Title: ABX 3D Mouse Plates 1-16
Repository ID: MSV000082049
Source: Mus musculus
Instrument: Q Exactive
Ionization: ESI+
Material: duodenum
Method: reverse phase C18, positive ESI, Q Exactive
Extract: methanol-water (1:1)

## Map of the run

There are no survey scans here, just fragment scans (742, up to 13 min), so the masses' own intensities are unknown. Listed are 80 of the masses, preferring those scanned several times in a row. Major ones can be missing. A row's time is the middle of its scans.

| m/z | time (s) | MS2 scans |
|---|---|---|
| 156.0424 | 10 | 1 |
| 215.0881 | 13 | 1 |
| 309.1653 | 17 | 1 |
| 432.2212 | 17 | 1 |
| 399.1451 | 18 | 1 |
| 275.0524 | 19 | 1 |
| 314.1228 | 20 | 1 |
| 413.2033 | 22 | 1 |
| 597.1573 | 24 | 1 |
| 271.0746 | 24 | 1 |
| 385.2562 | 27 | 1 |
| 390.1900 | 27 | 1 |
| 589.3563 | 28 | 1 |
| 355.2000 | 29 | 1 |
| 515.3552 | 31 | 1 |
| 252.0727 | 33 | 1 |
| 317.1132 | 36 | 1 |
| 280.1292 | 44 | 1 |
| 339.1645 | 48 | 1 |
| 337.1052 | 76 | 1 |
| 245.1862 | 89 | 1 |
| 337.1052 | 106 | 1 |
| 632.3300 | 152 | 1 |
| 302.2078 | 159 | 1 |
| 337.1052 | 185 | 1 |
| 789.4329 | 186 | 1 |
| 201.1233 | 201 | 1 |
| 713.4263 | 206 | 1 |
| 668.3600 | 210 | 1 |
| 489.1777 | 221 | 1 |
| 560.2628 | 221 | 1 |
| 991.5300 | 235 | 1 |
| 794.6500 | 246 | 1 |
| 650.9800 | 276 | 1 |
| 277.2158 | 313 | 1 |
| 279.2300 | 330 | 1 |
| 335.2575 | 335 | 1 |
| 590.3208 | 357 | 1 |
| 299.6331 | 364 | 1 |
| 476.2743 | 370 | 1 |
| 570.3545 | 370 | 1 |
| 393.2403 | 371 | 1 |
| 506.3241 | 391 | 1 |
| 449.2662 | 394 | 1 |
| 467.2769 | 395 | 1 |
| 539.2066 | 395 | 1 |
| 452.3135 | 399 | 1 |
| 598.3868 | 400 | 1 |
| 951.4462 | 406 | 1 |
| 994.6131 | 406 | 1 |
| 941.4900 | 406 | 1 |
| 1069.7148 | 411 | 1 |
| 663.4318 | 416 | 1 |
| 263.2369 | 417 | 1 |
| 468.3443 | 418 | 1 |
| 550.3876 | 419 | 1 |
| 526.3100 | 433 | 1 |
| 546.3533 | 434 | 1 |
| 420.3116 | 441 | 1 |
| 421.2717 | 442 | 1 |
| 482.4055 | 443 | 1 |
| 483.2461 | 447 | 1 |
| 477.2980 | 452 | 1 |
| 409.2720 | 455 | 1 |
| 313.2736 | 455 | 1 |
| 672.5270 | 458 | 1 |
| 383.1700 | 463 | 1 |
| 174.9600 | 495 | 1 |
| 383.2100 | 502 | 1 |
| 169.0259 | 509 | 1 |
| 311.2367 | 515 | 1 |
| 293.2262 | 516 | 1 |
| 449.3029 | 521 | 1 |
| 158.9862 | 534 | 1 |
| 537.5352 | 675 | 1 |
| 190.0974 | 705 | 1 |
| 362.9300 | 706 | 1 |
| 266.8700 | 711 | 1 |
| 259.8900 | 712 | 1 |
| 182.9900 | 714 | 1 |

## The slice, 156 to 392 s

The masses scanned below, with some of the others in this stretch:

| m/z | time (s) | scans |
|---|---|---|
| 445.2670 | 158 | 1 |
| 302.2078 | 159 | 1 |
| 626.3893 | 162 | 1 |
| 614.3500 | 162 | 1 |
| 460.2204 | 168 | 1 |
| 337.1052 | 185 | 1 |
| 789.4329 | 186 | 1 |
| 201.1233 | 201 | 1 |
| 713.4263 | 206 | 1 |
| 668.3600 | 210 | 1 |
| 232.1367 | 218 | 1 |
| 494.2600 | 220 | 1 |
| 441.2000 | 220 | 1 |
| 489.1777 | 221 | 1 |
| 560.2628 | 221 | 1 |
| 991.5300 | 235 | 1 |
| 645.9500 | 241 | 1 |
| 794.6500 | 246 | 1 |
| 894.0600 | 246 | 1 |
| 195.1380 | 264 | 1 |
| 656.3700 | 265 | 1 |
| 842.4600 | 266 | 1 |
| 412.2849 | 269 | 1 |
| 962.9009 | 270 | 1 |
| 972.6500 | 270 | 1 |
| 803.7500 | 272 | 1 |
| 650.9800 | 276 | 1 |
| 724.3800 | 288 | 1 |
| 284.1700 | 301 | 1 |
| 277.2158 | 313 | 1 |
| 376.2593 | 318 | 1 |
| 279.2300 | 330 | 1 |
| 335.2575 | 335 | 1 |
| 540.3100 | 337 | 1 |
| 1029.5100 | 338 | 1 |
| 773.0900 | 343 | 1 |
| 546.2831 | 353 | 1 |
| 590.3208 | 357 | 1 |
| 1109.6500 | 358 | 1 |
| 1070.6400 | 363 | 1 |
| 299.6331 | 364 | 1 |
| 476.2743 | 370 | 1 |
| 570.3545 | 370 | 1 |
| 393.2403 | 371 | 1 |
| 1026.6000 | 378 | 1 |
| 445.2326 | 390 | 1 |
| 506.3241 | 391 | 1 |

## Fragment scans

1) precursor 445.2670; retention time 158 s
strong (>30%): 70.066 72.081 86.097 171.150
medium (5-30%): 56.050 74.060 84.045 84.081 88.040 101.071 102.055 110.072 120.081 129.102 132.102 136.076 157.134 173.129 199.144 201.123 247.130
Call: Likely formula C20H36N4O7 ([M+H]+, ion C20H37N4O7+). A better scan would help confirm this. Confidence 0.83.
Peak assignments:
  56.050 = C3H6N+
  70.066 = C4H8N+
  72.081 = C4H10N+
  74.060 = C3H8NO+
  84.045 = C4H6NO+
  84.081 = C5H10N+
  86.097 = C5H12N+
  88.040 = C3H6NO2+
  101.071 = C4H9N2O+
  102.055 = C4H8NO2+
  110.072 = C5H8N3+
  120.081 = C8H10N+
  129.102 = C6H13N2O+
  132.102 = C6H14NO2+
  136.076 = C8H10NO+
  157.134 = C8H17N2O+
  171.150 = C9H19N2O+
  173.129 = C8H17N2O2+
  199.144 = C10H19N2O2+
  201.123 = C9H17N2O3+
  247.130 = C10H19N2O5+

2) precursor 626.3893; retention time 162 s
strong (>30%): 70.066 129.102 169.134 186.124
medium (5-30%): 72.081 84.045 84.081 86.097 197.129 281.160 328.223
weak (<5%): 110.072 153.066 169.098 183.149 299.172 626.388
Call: Tentative composition C29H52N7O8+. Confidence 0.75.
Peak assignments:
  70.066 = C4H8N+
  72.081 = C4H10N+
  84.045 = C4H6NO+
  84.081 = C5H10N+
  86.097 = C5H12N+
  110.072 = C5H8N3+
  129.102 = C6H13N2O+
  153.066 = C7H9N2O2+
  169.134 = C9H17N2O+
  183.149 = C10H19N2O+
  186.124 = C8H16N3O2+
  197.129 = C10H17N2O2+
  328.223 = C16H30N3O4+
  626.388 = precursor

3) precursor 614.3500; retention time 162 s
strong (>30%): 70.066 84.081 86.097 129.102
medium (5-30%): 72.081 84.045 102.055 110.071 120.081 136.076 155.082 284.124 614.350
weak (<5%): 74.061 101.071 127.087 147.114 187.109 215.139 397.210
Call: Likely formula C27H47N7O9 ([M+H]+, ion C27H48N7O9+). A better scan would help confirm this. Confidence 0.87.
Peak assignments:
  70.066 = C4H8N+
  72.081 = C4H10N+
  84.045 = C4H6NO+
  84.081 = C5H10N+
  86.097 = C5H12N+
  101.071 = C4H9N2O+
  102.055 = C4H8NO2+
  110.071 = C5H8N3+
  120.081 = C8H10N+
  129.102 = C6H13N2O+
  136.076 = C8H10NO+
  155.082 = C7H11N2O2+
  284.124 = C12H18N3O5+
  614.350 = precursor

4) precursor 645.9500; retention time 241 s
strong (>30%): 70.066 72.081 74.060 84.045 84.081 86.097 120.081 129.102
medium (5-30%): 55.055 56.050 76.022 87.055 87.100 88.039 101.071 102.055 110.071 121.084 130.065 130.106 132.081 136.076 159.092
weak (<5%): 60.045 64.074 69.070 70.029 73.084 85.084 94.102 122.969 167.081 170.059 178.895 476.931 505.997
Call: Small ions: 159.092 C10H11N2+, 136.076 C8H10NO+, 132.081 C9H10N+, 130.065 C9H8N+, 120.081 C8H10N+, 110.071 C5H8N3+, 102.055 C4H8NO2+, 101.071 C4H9N2O+, 88.039 C3H6NO2+, 87.055 C3H7N2O+, 86.097 C5H12N+, 84.081 C5H10N+, 84.045 C4H6NO+, 74.060 C3H8NO+, 72.081 C4H10N+, 70.066 C4H8N+, 56.050 C3H6N+, 55.055 C4H7+. Commonly read as 159.092 (tryptophan immonium), 136.076 (tyrosine immonium), 120.081 (phenylalanine immonium), though other structures fit.

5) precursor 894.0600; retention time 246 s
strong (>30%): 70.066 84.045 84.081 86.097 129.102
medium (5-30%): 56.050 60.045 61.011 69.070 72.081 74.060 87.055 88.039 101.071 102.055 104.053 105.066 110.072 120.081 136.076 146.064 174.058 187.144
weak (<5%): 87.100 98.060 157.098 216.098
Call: Small ions: 136.076 C8H10NO+, 129.102 C6H13N2O+, 120.081 C8H10N+, 105.066 C3H9N2O2+, 102.055 C4H8NO2+, 101.071 C4H9N2O+, 88.039 C3H6NO2+, 87.055 C3H7N2O+, 86.097 C5H12N+, 84.081 C5H10N+, 84.045 C4H6NO+, 74.060 C3H8NO+, 72.081 C4H10N+, 70.066 C4H8N+, 69.070 C5H9+, 60.045 C2H6NO+, 56.050 C3H6N+. Commonly read as 120.081 (phenylalanine immonium), 86.097 (leucine or isoleucine immonium), 84.081 (lysine or pipecolate immonium), though other structures fit.

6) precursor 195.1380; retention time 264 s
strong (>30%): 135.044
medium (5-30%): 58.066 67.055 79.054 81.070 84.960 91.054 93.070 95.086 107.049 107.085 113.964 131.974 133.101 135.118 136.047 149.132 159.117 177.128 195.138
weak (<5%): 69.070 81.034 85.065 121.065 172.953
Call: Composition C12H19O2+; not identified further.

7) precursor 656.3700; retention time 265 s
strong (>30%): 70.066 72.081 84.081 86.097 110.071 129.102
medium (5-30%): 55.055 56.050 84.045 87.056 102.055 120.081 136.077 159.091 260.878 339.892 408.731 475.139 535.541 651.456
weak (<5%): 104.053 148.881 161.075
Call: Small ions: 159.091 C10H11N2+, 136.077 C8H10NO+, 129.102 C6H13N2O+, 120.081 C8H10N+, 110.071 C5H8N3+, 102.055 C4H8NO2+, 87.056 C3H7N2O+, 86.097 C5H12N+, 84.081 C5H10N+, 84.045 C4H6NO+, 72.081 C4H10N+, 70.066 C4H8N+, 56.050 C3H6N+, 55.055 C4H7+. Commonly read as 120.081 (phenylalanine immonium), 110.071 (histidine immonium), 86.097 (leucine or isoleucine immonium), though other structures fit.

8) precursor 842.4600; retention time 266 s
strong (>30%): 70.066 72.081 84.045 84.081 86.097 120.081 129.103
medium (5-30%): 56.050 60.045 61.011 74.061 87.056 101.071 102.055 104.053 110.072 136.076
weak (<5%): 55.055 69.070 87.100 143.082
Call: Small ions: 136.076 C8H10NO+, 129.103 C6H13N2O+, 120.081 C8H10N+, 102.055 C4H8NO2+, 101.071 C4H9N2O+, 87.056 C3H7N2O+, 86.097 C5H12N+, 84.081 C5H10N+, 84.045 C4H6NO+, 74.061 C3H8NO+, 72.081 C4H10N+, 70.066 C4H8N+, 60.045 C2H6NO+, 56.050 C3H6N+. Commonly read as 136.076 (tyrosine immonium), 120.081 (phenylalanine immonium), 86.097 (leucine or isoleucine immonium), though other structures fit.

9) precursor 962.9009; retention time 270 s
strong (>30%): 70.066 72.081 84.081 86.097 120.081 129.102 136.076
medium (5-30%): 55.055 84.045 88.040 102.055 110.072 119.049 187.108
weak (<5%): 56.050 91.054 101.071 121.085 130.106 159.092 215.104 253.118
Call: Small ions: 136.076 C8H10NO+, 129.102 C6H13N2O+, 120.081 C8H10N+, 102.055 C4H8NO2+, 88.040 C3H6NO2+, 86.097 C5H12N+, 84.081 C5H10N+, 84.045 C4H6NO+, 72.081 C4H10N+, 70.066 C4H8N+, 55.055 C4H7+. Commonly read as 136.076 (tyrosine immonium), 120.081 (phenylalanine immonium), 86.097 (leucine or isoleucine immonium), though other structures fit.

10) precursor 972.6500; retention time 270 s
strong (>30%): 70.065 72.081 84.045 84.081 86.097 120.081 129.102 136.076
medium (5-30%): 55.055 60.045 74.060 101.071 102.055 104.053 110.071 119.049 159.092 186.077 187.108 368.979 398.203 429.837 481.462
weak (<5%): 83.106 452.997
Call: Tentative composition C54H90N3O12+. Another ion of the same compound would help confirm this. Confidence 0.56.
Peak assignments:
  55.055 = C4H7+
  60.045 = C2H6NO+
  70.065 = C4H8N+
  72.081 = C4H10N+
  74.060 = C3H8NO+
  84.045 = C4H6NO+
  84.081 = C5H10N+
  86.097 = C5H12N+
  101.071 = C4H9N2O+
  102.055 = C4H8NO2+
  110.071 = C5H8N3+
  119.049 = C8H7O+
  120.081 = C8H10N+
  129.102 = C6H13N2O+
  136.076 = C8H10NO+
  159.092 = C10H11N2+
  186.077 = C8H12NO4+
  187.108 = C8H15N2O3+
  398.203 = C16H32NO10+
  481.462 = C31H61O3+

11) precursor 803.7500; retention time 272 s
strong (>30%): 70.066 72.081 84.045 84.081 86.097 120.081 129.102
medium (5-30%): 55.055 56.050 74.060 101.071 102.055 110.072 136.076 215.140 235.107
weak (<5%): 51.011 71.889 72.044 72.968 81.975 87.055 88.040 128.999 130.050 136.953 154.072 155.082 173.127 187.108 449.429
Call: Small ions: 136.076 C8H10NO+, 120.081 C8H10N+, 102.055 C4H8NO2+, 101.071 C4H9N2O+, 86.097 C5H12N+, 84.081 C5H10N+, 84.045 C4H6NO+, 74.060 C3H8NO+, 72.081 C4H10N+, 70.066 C4H8N+, 56.050 C3H6N+, 55.055 C4H7+. Commonly read as 136.076 (tyrosine immonium), 120.081 (phenylalanine immonium), 86.097 (leucine or isoleucine immonium), though other structures fit.

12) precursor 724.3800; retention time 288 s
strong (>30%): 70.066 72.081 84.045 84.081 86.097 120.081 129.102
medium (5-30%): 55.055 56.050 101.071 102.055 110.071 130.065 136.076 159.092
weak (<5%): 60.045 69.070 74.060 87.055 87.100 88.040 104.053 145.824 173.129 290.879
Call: Small ions: 159.092 C10H11N2+, 130.065 C9H8N+, 129.102 C6H13N2O+, 120.081 C8H10N+, 110.071 C5H8N3+, 102.055 C4H8NO2+, 101.071 C4H9N2O+, 86.097 C5H12N+, 84.081 C5H10N+, 84.045 C4H6NO+, 72.081 C4H10N+, 70.066 C4H8N+, 56.050 C3H6N+, 55.055 C4H7+. Commonly read as 120.081 (phenylalanine immonium), 110.071 (histidine immonium), 86.097 (leucine or isoleucine immonium), though other structures fit.

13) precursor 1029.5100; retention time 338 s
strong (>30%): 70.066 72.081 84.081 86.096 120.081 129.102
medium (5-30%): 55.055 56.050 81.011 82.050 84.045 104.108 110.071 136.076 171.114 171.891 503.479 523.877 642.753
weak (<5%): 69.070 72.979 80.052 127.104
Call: Small ions: 136.076 C8H10NO+, 129.102 C6H13N2O+, 120.081 C8H10N+, 110.071 C5H8N3+, 104.108 C5H14NO+, 86.096 C5H12N+, 84.081 C5H10N+, 84.045 C4H6NO+, 72.081 C4H10N+, 70.066 C4H8N+, 56.050 C3H6N+, 55.055 C4H7+. Commonly read as 136.076 (tyrosine immonium), 120.081 (phenylalanine immonium), 86.096 (leucine or isoleucine immonium), though other structures fit.

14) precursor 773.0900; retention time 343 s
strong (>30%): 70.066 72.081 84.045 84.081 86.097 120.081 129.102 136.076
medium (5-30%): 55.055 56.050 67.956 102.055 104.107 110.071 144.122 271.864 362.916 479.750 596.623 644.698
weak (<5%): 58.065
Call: Small ions: 129.102 C6H13N2O+, 120.081 C8H10N+, 110.071 C5H8N3+, 104.107 C5H14NO+, 102.055 C4H8NO2+, 86.097 C5H12N+, 84.081 C5H10N+, 84.045 C4H6NO+, 72.081 C4H10N+, 70.066 C4H8N+, 56.050 C3H6N+, 55.055 C4H7+. Commonly read as 120.081 (phenylalanine immonium), 86.097 (leucine or isoleucine immonium), 84.081 (lysine or pipecolate immonium), though other structures fit.

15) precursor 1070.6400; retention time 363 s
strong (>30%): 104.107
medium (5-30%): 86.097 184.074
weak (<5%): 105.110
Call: Small ions: 104.107 C5H14NO+, 86.097 C5H12N+. Commonly read as 104.107 (choline), though other structures fit.

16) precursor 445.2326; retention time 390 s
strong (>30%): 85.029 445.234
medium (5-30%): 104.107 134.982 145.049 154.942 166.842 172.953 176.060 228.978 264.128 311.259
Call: Small ions: 104.107 C5H14NO+, 85.029 C4H5O2+.

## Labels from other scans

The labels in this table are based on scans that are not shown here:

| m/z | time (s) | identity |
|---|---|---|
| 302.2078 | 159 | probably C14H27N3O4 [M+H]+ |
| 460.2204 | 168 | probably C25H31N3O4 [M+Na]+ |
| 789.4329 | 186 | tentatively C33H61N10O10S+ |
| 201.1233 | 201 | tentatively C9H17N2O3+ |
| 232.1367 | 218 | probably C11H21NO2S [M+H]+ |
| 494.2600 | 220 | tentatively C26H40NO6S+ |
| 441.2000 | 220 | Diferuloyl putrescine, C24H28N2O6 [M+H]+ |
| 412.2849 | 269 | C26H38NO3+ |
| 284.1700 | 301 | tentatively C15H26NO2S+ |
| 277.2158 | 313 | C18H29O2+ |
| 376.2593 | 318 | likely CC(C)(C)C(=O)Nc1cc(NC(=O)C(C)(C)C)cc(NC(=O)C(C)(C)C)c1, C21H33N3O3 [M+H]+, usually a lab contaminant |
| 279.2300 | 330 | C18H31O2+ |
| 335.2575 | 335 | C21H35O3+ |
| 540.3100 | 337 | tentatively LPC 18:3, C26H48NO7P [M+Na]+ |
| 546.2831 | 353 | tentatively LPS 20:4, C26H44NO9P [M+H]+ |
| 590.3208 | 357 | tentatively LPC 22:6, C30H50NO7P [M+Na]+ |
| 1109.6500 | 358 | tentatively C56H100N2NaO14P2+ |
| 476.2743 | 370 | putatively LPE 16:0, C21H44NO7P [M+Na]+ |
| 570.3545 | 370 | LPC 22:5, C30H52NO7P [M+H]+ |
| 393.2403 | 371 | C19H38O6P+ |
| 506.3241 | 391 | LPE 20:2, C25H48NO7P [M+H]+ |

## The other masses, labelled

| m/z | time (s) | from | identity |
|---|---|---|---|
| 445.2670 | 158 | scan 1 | probably C20H36N4O7 [M+H]+ |
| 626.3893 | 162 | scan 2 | tentatively C29H52N7O8+ |
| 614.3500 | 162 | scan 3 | probably C27H47N7O9 [M+H]+ |
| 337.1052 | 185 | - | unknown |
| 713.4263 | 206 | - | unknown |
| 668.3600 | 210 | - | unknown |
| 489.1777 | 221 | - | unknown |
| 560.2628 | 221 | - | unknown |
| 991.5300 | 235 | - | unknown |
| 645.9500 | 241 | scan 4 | unknown |
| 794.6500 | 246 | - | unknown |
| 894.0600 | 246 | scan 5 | unknown |
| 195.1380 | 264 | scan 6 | probably C12H19O2+ |
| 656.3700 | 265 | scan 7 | unknown |
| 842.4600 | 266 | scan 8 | unknown |
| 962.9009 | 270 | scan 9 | unknown |
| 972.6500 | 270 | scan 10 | tentatively C54H90N3O12+ |
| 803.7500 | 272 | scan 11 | unknown |
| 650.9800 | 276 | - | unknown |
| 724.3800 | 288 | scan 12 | unknown |
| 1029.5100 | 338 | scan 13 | unknown |
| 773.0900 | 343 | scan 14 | unknown |
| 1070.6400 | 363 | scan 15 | unknown |
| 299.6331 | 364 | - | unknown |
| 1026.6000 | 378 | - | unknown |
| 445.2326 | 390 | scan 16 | unknown |